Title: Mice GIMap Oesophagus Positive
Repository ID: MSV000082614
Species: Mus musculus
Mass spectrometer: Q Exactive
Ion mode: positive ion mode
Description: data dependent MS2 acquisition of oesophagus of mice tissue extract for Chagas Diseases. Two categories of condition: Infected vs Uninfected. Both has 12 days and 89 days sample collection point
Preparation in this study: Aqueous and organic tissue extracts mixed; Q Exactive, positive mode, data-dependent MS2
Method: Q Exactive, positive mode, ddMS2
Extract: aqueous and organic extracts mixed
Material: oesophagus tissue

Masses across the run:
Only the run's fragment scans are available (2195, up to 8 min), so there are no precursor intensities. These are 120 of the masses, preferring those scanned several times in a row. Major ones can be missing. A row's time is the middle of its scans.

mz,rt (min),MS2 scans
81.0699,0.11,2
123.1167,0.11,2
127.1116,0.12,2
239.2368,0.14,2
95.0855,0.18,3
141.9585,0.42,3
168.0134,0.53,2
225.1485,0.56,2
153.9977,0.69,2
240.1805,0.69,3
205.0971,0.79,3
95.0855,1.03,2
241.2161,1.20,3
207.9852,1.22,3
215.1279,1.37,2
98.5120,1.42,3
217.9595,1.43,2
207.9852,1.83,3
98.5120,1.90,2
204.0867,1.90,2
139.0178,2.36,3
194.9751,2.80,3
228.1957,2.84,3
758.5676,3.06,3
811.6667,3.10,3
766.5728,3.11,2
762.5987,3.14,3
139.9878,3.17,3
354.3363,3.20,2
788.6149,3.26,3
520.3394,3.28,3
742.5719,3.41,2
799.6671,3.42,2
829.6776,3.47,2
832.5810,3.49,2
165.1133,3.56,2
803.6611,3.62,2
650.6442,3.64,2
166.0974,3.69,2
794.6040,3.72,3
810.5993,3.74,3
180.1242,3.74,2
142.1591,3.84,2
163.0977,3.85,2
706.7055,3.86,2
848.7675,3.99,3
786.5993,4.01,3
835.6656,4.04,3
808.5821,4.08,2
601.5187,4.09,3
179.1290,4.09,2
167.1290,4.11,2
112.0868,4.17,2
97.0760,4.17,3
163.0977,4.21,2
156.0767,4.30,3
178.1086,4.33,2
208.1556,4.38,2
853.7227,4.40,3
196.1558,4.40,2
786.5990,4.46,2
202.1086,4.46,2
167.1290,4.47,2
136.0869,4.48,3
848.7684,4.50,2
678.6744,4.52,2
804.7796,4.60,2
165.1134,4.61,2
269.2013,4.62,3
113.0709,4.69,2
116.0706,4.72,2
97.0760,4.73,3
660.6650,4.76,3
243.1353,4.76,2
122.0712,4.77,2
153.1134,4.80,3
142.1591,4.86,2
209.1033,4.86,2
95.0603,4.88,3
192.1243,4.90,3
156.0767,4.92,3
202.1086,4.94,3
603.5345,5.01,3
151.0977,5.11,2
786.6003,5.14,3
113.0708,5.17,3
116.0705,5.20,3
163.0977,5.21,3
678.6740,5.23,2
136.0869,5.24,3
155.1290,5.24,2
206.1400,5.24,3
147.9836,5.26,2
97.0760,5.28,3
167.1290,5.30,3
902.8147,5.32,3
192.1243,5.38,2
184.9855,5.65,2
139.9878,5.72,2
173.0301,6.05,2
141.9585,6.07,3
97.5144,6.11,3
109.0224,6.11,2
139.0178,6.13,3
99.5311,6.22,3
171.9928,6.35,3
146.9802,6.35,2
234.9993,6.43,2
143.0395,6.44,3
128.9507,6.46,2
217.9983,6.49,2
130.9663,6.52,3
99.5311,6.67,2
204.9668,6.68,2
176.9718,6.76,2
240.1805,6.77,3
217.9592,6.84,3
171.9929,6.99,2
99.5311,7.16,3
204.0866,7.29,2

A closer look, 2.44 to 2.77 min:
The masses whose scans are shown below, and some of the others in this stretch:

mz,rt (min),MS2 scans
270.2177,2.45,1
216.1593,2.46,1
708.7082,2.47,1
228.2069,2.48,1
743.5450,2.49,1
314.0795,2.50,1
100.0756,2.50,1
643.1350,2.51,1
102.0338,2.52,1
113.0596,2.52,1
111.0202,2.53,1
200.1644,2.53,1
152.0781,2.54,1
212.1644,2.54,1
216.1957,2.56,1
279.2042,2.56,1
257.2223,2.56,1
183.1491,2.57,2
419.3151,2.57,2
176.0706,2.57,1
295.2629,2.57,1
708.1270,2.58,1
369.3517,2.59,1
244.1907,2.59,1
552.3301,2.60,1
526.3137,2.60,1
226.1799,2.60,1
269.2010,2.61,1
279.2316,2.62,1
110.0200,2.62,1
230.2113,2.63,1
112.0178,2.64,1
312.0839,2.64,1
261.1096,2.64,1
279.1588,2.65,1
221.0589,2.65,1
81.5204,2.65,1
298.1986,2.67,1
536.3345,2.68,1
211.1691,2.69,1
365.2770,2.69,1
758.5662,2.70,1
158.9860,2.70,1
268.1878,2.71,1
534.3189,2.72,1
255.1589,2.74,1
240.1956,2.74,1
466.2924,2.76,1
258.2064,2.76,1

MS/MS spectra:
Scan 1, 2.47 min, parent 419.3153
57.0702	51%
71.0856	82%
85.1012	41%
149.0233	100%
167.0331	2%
Precursor ion composition C26H43O4+; no structure assigned.
Annotated peaks: 57.0702 C4H9+; 71.0856 C5H11+; 85.1012 C6H13+; 149.0233 C8H5O3+

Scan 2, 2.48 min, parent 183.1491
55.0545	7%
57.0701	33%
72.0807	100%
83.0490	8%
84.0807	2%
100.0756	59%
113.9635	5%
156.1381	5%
Composition C10H19N2O+; not identified further. (p = 1.00).
Annotated peaks: 55.0545 C4H7+ loss of C6H12N2O; 57.0701 C4H9+ loss of C6H10N2O; 72.0807 C4H10N+ loss of C6H9NO; 83.0490 C5H7O+ loss of C5H12N2; 100.0756 C5H10NO+ loss of C5H9N; 156.1381 C9H18NO+ loss of HCN

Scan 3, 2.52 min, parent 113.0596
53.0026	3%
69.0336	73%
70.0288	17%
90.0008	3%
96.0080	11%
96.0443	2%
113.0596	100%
Composition C6H9O2+; not identified further. (p = 0.99).
Candidates for C6H10O3 [M+H-H2O]+, with the chance of each: (Hydroxyethyl)methacrylate, C=C(C)C(=O)OCCO (0.31); none of these (0.69)
Annotated peaks: 53.0026 C3HO+ loss of C3H8O; 69.0336 C4H5O+ loss of C2H4O; 113.0596 C6H9O2+ (precursor)

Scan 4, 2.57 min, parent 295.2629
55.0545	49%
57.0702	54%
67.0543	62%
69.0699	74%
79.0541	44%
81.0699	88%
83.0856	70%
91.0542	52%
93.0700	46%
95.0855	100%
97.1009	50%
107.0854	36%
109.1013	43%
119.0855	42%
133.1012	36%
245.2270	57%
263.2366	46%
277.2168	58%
Tentatively the lipid FA 18:1;O methyl ester (C19H36O3, [M+H-H2O]+). (p = 0.65).
Annotated peaks: 55.0545 C4H7+; 57.0702 C4H9+; 67.0543 C5H7+; 69.0699 C5H9+; 79.0541 C6H7+; 81.0699 C6H9+; 83.0856 C6H11+; 91.0542 C7H7+; 93.0700 C7H9+; 95.0855 C7H11+; 97.1009 C7H13+ loss of C12H22O2; 107.0854 C8H11+ loss of C11H24O2; 109.1013 C8H13+ loss of C11H22O2; 119.0855 C9H11+; 133.1012 C10H13+; 245.2270 C18H29+; 263.2366 C18H31O+ loss of CH4O

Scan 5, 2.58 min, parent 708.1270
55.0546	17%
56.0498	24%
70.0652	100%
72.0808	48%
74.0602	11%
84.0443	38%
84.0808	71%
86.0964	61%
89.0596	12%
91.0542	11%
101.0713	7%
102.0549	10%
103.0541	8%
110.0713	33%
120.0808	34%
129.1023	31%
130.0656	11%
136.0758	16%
Small ions: 136.0758 C8H10NO+, 130.0656 C9H8N+, 129.1023 C6H13N2O+, 120.0808 C8H10N+, 110.0713 C5H8N3+, 103.0541 C8H7+, 102.0549 C4H8NO2+, 101.0713 C4H9N2O+, 91.0542 C7H7+, 89.0596 C4H9O2+, 86.0964 C5H12N+, 84.0808 C5H10N+, 84.0443 C4H6NO+, 74.0602 C3H8NO+, 72.0808 C4H10N+, 70.0652 C4H8N+, 56.0498 C3H6N+, 55.0546 C4H7+. Commonly read as 136.0758 (tyrosine immonium), 120.0808 (phenylalanine immonium), 110.0713 (histidine immonium), though other structures fit.

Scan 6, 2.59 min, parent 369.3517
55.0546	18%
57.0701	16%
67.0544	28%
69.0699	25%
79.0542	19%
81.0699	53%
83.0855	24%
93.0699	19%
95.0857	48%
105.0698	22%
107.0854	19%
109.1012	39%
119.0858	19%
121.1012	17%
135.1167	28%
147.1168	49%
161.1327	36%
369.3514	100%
Composition C27H45+; not identified further. (p = 1.00). Class: Steroids and steroid derivatives.
Annotated peaks: 55.0546 C4H7+; 57.0701 C4H9+; 67.0544 C5H7+; 69.0699 C5H9+; 79.0542 C6H7+; 81.0699 C6H9+; 83.0855 C6H11+; 93.0699 C7H9+; 95.0857 C7H11+; 105.0698 C8H9+; 107.0854 C8H11+; 109.1012 C8H13+; 119.0858 C9H11+; 121.1012 C9H13+; 135.1167 C10H15+; 147.1168 C11H15+; 161.1327 C12H17+; 369.3514 C27H45+ (precursor)

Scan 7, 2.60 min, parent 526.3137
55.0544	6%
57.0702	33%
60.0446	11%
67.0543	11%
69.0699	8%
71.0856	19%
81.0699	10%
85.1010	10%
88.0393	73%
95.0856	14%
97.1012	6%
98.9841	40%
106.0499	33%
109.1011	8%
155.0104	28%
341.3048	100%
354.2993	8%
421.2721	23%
[M+H]+ of LPS 18:0, C24H48NO9P. (p = 0.95).
Annotated peaks: 55.0544 C4H7+; 57.0702 C4H9+; 60.0446 C2H6NO+; 67.0543 C5H7+; 69.0699 C5H9+; 71.0856 C5H11+; 81.0699 C6H9+; 85.1010 C6H13+; 88.0393 C3H6NO2+; 95.0856 C7H11+; 97.1012 C7H13+; 98.9841 H4O4P+; 106.0499 C3H8NO3+; 109.1011 C8H13+; 155.0104 C3H8O5P+; 341.3048 C21H41O3+ loss of C3H8NO6P; 354.2993 C21H40NO3+ loss of C3H9O6P; 421.2721 C21H42O6P+ loss of C3H7NO3

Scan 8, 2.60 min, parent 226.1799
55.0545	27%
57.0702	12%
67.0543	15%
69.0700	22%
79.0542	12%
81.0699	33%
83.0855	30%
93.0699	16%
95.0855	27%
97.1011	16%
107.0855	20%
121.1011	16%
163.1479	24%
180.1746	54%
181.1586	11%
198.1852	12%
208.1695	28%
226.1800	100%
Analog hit: FA 13:1;O2 | [M+H-H2O]+ | delta -0.9840 | +HN -O. That gives C13H24NO2+. Probably O replaced by NH (such as acid to amide); the site is not known. The scaffold is a hypothesis.
Annotated peaks: 55.0545 C4H7+ loss of C9H17NO2; 57.0702 C4H9+ loss of C9H15NO2; 67.0543 C5H7+ loss of C8H17NO2; 69.0700 C5H9+ loss of C8H15NO2; 79.0542 C6H7+ loss of C7H17NO2; 81.0699 C6H9+ loss of C7H15NO2; 83.0855 C6H11+ loss of C7H13NO2; 93.0699 C7H9+ loss of C6H15NO2; 95.0855 C7H11+ loss of C6H13NO2; 97.1011 C7H13+ loss of C6H11NO2; 107.0855 C8H11+ loss of C5H13NO2; 121.1011 C9H13+ loss of C4H11NO2; 163.1479 C12H19+ loss of CH5NO2; 180.1746 C12H22N+ loss of CH2O2; 181.1586 C12H21O+ loss of CH3NO; 226.1800 C13H24NO2+ (precursor)

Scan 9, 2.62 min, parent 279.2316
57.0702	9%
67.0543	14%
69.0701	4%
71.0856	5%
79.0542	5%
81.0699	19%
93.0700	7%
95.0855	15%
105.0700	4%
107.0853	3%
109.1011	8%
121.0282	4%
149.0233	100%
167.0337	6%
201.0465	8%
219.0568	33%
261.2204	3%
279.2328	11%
Composition C18H31O2+; not identified further.

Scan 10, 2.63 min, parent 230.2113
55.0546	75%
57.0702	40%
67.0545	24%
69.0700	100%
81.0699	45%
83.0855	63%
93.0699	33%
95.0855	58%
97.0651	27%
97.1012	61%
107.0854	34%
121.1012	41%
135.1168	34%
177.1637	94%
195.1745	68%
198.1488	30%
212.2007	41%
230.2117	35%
Likely formula C13H27NO2 ([M+H]+, ion C13H28NO2+). (p = 0.82). Class: Fatty Acyls.
Candidates for C13H27NO2 [M+H]+, with the chance of each: NC(=O)CCCCCCCCCCCCO (in silico) (0.07); 13-amino-tridecanoic acid, NCCCCCCCCCCCCC(=O)O (0.05); 12-aminotridecanoic acid, CC(N)CCCCCCCCCCC(=O)O (0.05); none of these (0.83)
Annotated peaks: 55.0546 C4H7+ loss of C9H21NO2; 57.0702 C4H9+ loss of C9H19NO2; 67.0545 C5H7+; 69.0700 C5H9+ loss of C8H19NO2; 81.0699 C6H9+; 83.0855 C6H11+ loss of C7H17NO2; 93.0699 C7H9+; 95.0855 C7H11+; 97.0651 C6H9O+; 97.1012 C7H13+ loss of C6H15NO2; 107.0854 C8H11+; 121.1012 C9H13+; 135.1168 C10H15+; 177.1637 C13H21+ loss of 2 H2O + NH3; 195.1745 C13H23O+ loss of H2O + NH3; 212.2007 C13H26NO+ loss of H2O; 230.2117 C13H28NO2+ (precursor)

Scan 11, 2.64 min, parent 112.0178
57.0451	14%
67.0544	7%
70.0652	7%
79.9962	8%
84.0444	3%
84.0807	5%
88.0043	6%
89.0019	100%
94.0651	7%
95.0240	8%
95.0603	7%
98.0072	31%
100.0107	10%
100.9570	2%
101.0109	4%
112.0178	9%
No confident match or formula.

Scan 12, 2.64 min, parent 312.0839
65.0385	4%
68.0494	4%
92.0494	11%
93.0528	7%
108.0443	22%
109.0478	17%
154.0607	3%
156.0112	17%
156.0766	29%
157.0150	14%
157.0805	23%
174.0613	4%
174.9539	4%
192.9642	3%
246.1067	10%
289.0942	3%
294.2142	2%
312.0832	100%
Small ions: 156.0766 C6H10N3O2+, 154.0607 C6H8N3O2+, 108.0443 C6H6NO+, 92.0494 C6H6N+, 68.0494 C4H6N+, 65.0385 C5H5+.

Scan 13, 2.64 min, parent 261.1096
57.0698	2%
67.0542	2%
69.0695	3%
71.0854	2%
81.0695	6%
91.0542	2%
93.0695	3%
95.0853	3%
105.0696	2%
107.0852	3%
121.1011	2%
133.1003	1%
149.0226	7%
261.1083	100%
Best ion formula, uncertain: C13H18NaO4+. (p = 0.56).
Annotated peaks: 57.0698 C4H9+; 67.0542 C5H7+ loss of C8H11NaO4; 69.0695 C5H9+ loss of C8H9NaO4; 71.0854 C5H11+ loss of C8H7NaO4; 81.0695 C6H9+ loss of C7H9NaO4; 91.0542 C7H7+ loss of C6H11NaO4; 93.0695 C7H9+ loss of C6H9NaO4; 95.0853 C7H11+ loss of C6H7NaO4; 105.0696 C8H9+ loss of C5H9NaO4; 107.0852 C8H11+ loss of C5H7NaO4; 121.1011 C9H13+ loss of C4H5NaO4; 133.1003 C10H13+ loss of C3H5NaO4; 149.0226 C8H5O3+; 261.1083 C13H18NaO4+ (precursor)

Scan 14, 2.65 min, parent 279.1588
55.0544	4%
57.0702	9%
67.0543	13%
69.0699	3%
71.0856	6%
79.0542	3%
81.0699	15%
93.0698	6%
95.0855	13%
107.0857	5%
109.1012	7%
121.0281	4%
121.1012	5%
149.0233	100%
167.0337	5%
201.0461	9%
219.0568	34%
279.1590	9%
Likely formula C16H22O4 ([M+H]+, ion C16H23O4+). (p = 0.91).
Annotated peaks: 55.0544 C4H7+; 57.0702 C4H9+; 67.0543 C5H7+; 71.0856 C5H11+; 81.0699 C6H9+ loss of C10H14O4; 93.0698 C7H9+ loss of C9H14O4; 95.0855 C7H11+ loss of C9H12O4; 107.0857 C8H11+ loss of C8H12O4; 109.1012 C8H13+ loss of C8H10O4; 121.1012 C9H13+ loss of C7H10O4; 149.0233 C8H5O3+ loss of C8H18O; 167.0337 C8H7O4+ loss of C8H16; 279.1590 C16H23O4+ (precursor)

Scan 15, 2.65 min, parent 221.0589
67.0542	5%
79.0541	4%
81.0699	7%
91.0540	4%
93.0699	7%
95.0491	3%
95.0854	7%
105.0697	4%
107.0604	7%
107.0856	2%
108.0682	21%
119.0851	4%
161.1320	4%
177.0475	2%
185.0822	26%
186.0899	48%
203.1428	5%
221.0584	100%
Likely formula C10H9ClN4 ([M+H]+, ion C10H10ClN4+). (p = 0.74).
Annotated peaks: 67.0542 C5H7+ loss of C5H3ClN4; 79.0541 C6H7+ loss of C4H3ClN4; 81.0699 C6H9+ loss of C4HClN4; 91.0540 C7H7+ loss of C3H3ClN4; 93.0699 C7H9+ loss of C3HClN4; 105.0697 C8H9+ loss of C2HClN4; 107.0604 C6H7N2+ loss of C4H3ClN2; 108.0682 C6H8N2+•; 185.0822 C10H9N4+ loss of HCl; 186.0899 C10H10N4+•; 221.0584 C10H10ClN4+ (precursor)

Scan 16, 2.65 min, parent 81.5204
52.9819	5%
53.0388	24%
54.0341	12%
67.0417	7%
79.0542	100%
No confident match or formula.

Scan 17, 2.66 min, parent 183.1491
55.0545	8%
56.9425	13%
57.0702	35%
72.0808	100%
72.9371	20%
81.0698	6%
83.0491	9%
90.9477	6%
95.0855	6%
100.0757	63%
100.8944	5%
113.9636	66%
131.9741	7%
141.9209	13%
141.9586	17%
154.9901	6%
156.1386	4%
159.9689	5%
Composition C10H19N2O+; not identified further. (p = 1.00).
Annotated peaks: 55.0545 C4H7+ loss of C6H12N2O; 57.0702 C4H9+ loss of C6H10N2O; 72.0808 C4H10N+ loss of C6H9NO; 81.0698 C6H9+ loss of C4H10N2O; 83.0491 C5H7O+ loss of C5H12N2; 95.0855 C7H11+ loss of C3H8N2O; 100.0757 C5H10NO+ loss of C5H9N; 156.1386 C9H18NO+ loss of HCN

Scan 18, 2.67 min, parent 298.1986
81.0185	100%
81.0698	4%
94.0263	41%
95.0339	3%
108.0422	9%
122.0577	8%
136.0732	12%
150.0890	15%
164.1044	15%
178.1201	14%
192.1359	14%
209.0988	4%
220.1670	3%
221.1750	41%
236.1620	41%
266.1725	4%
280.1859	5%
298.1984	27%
Composition C14H29NNaO4+; not identified further. This ion alone may not settle the call. (p = 0.92).
Annotated peaks: 94.0263 C3H5NNaO+; 108.0422 C4H7NNaO+ loss of C10H22O3; 122.0577 C5H9NNaO+ loss of C9H20O3; 136.0732 C6H11NNaO+ loss of C8H18O3; 150.0890 C7H13NNaO+ loss of C7H16O3; 164.1044 C8H15NNaO+ loss of C6H14O3; 178.1201 C9H17NNaO+ loss of C5H12O3; 192.1359 C10H19NNaO+ loss of C4H10O3; 221.1750 C11H25O4+ loss of C3H4NNa; 236.1620 C12H23NNaO2+ loss of C2H6O2; 298.1984 C14H29NNaO4+ (precursor)

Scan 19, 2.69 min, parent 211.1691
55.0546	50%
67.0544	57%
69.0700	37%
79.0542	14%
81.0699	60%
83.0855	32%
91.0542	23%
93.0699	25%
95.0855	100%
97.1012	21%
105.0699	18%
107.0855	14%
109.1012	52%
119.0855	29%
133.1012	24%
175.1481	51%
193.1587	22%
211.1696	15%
Likely the lipid FA 13:1;O (C13H24O3, [M+H-H2O]+). (p = 0.74).
Annotated peaks: 55.0546 C4H7+ loss of C9H16O2; 67.0544 C5H7+ loss of C8H16O2; 69.0700 C5H9+ loss of C8H14O2; 79.0542 C6H7+ loss of C7H16O2; 81.0699 C6H9+ loss of C7H14O2; 83.0855 C6H11+ loss of C7H12O2; 91.0542 C7H7+; 93.0699 C7H9+ loss of C6H14O2; 95.0855 C7H11+ loss of C6H12O2; 97.1012 C7H13+ loss of C6H10O2; 105.0699 C8H9+; 107.0855 C8H11+ loss of C5H12O2; 109.1012 C8H13+ loss of C5H10O2; 133.1012 C10H13+; 175.1481 C13H19+ loss of 2 H2O; 193.1587 C13H21O+ loss of H2O; 211.1696 C13H23O2+ (precursor)

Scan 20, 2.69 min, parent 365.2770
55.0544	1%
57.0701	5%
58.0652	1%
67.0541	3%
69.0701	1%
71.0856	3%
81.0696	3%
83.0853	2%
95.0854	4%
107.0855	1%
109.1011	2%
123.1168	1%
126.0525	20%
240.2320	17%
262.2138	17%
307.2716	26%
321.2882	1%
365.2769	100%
Lauramidopropyl betaine, CCCCCCCCCCCC(=O)NCCC[N+](C)(C)CC(=O)[O-] or a close isomer (C19H38N2O3, [M+Na]+). (p = 0.91). Class: Carboxylic acids and derivatives.
Annotated peaks: 55.0544 C4H7+; 57.0701 C4H9+; 58.0652 C3H8N+; 67.0541 C5H7+; 69.0701 C5H9+; 71.0856 C5H11+; 81.0696 C6H9+; 83.0853 C6H11+; 95.0854 C7H11+; 107.0855 C8H11+; 109.1011 C8H13+; 123.1168 C9H15+; 126.0525 C4H9NNaO2+; 240.2320 C15H30NO+ loss of C4H8NNaO2; 262.2138 C15H29NNaO+ loss of C4H9NO2; 307.2716 C17H36N2NaO+ loss of C2H2O2; 365.2769 C19H38N2NaO3+ (precursor)

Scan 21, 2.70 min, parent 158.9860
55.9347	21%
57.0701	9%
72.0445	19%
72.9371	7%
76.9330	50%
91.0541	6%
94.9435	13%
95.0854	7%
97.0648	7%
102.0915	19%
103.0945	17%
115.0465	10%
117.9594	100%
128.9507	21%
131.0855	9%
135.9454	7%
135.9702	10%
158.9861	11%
Likely inorganic or metal-containing ion. (p = 0.80)

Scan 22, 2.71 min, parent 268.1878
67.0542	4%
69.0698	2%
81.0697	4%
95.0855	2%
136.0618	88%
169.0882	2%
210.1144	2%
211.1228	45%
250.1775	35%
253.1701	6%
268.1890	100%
Neutral losses: H2O to 250.1775. Small ions: 136.0618 C5H6N5+. Commonly read as 136.0618 (protonated adenine), though other structures fit.

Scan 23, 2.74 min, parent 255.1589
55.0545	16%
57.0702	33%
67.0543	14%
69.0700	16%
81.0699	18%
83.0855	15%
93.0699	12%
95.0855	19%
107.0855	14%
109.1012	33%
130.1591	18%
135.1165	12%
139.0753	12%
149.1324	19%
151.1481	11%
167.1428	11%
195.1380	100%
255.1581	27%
Composition C14H23O4+; not identified further. (p = 0.99).
Annotated peaks: 55.0545 C4H7+; 57.0702 C4H9+ loss of C10H14O4; 67.0543 C5H7+ loss of C9H16O4; 69.0700 C5H9+ loss of C9H14O4; 81.0699 C6H9+ loss of C8H14O4; 83.0855 C6H11+ loss of C8H12O4; 93.0699 C7H9+ loss of C7H14O4; 95.0855 C7H11+ loss of C7H12O4; 107.0855 C8H11+ loss of C6H12O4; 109.1012 C8H13+ loss of C6H10O4; 135.1165 C10H15+ loss of C4H8O4; 139.0753 C8H11O2+ loss of C6H12O2; 149.1324 C11H17+ loss of C3H6O4; 151.1481 C11H19+ loss of C3H4O4; 167.1428 C11H19O+ loss of C3H4O3; 195.1380 C12H19O2+ loss of C2H4O2; 255.1581 C14H23O4+ (precursor)

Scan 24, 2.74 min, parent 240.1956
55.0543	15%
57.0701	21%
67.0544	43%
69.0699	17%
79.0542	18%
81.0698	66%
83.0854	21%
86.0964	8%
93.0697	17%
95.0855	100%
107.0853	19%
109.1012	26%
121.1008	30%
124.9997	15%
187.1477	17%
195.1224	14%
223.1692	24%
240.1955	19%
Composition C14H26NO2+; not identified further. (p = 0.99).
Annotated peaks: 55.0543 C4H7+ loss of C10H19NO2; 57.0701 C4H9+ loss of C10H17NO2; 67.0544 C5H7+ loss of C9H19NO2; 69.0699 C5H9+ loss of C9H17NO2; 79.0542 C6H7+ loss of C8H19NO2; 81.0698 C6H9+ loss of C8H17NO2; 83.0854 C6H11+ loss of C8H15NO2; 93.0697 C7H9+ loss of C7H17NO2; 95.0855 C7H11+ loss of C7H15NO2; 107.0853 C8H11+ loss of C6H15NO2; 109.1012 C8H13+ loss of C6H13NO2; 121.1008 C9H13+ loss of C5H13NO2; 187.1477 C14H19+ loss of 2 H2O + NH3; 223.1692 C14H23O2+ loss of NH3; 240.1955 C14H26NO2+ (precursor)

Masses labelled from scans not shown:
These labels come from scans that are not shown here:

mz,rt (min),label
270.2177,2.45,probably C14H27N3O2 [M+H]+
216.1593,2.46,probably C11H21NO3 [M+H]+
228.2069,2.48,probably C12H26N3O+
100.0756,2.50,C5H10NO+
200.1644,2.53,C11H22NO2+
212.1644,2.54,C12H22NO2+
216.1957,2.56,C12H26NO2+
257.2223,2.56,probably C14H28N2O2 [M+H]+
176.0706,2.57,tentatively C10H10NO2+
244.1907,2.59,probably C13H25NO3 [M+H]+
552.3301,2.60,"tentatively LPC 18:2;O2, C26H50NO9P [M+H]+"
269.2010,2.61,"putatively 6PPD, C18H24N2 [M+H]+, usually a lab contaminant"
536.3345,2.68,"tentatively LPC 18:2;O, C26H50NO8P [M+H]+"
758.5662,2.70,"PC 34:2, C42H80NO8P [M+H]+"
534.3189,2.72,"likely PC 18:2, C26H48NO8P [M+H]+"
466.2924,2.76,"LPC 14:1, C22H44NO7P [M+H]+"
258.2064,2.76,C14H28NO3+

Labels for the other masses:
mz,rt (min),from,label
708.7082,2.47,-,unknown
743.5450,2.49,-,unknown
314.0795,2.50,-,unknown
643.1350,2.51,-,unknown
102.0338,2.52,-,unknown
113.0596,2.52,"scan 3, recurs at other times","C6H9O2+ (perhaps background, or a peak's tail)"
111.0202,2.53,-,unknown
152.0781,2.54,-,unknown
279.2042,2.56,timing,probably [M+Na]+ of the molecule that gives 257.2223 (C14H28N2O2)
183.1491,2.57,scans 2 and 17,C10H19N2O+
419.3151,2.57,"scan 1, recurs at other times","C26H43O4+ (perhaps background, or a peak's tail)"
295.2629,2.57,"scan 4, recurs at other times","tentatively FA 18:1;O methyl ester, C19H36O3 [M+H-H2O]+ (perhaps background, or a peak's tail)"
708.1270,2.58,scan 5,unknown
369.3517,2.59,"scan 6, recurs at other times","C27H45+ (perhaps background, or a peak's tail)"
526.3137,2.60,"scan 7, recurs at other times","LPS 18:0, C24H48NO9P [M+H]+ (perhaps background, or a peak's tail)"
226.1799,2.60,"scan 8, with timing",probably [M+H-H2O]+ of the molecule that gives 244.1907 (C13H25NO3)
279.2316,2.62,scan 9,probably C18H31O2+
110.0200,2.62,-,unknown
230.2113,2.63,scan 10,probably C13H27NO2 [M+H]+
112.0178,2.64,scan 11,unknown
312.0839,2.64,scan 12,unknown
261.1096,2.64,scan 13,tentatively C13H18NaO4+
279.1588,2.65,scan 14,probably C16H22O4 [M+H]+
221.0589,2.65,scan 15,probably C10H9ClN4 [M+H]+
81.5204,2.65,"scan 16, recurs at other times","unknown (perhaps background, or a peak's tail)"
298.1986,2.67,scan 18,probably C14H29NNaO4+
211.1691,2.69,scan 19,"likely FA 13:1;O, C13H24O3 [M+H-H2O]+"
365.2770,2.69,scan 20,"Lauramidopropyl betaine or an isomer, C19H38N2O3 [M+Na]+, usually a lab contaminant"
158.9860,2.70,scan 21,probably an inorganic or metal-containing ion
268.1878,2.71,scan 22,unknown
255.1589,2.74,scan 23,C14H23O4+
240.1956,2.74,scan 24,C14H26NO2+

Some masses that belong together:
- At 2.56 min, 2 masses probably come from one molecule, C14H28N2O2: 257.2223 [M+H]+ and 279.2042 [M+Na]+.
- At 2.59 min, 2 masses probably come from one molecule, C13H25NO3: 244.1907 [M+H]+ and 226.1799 [M+H-H2O]+.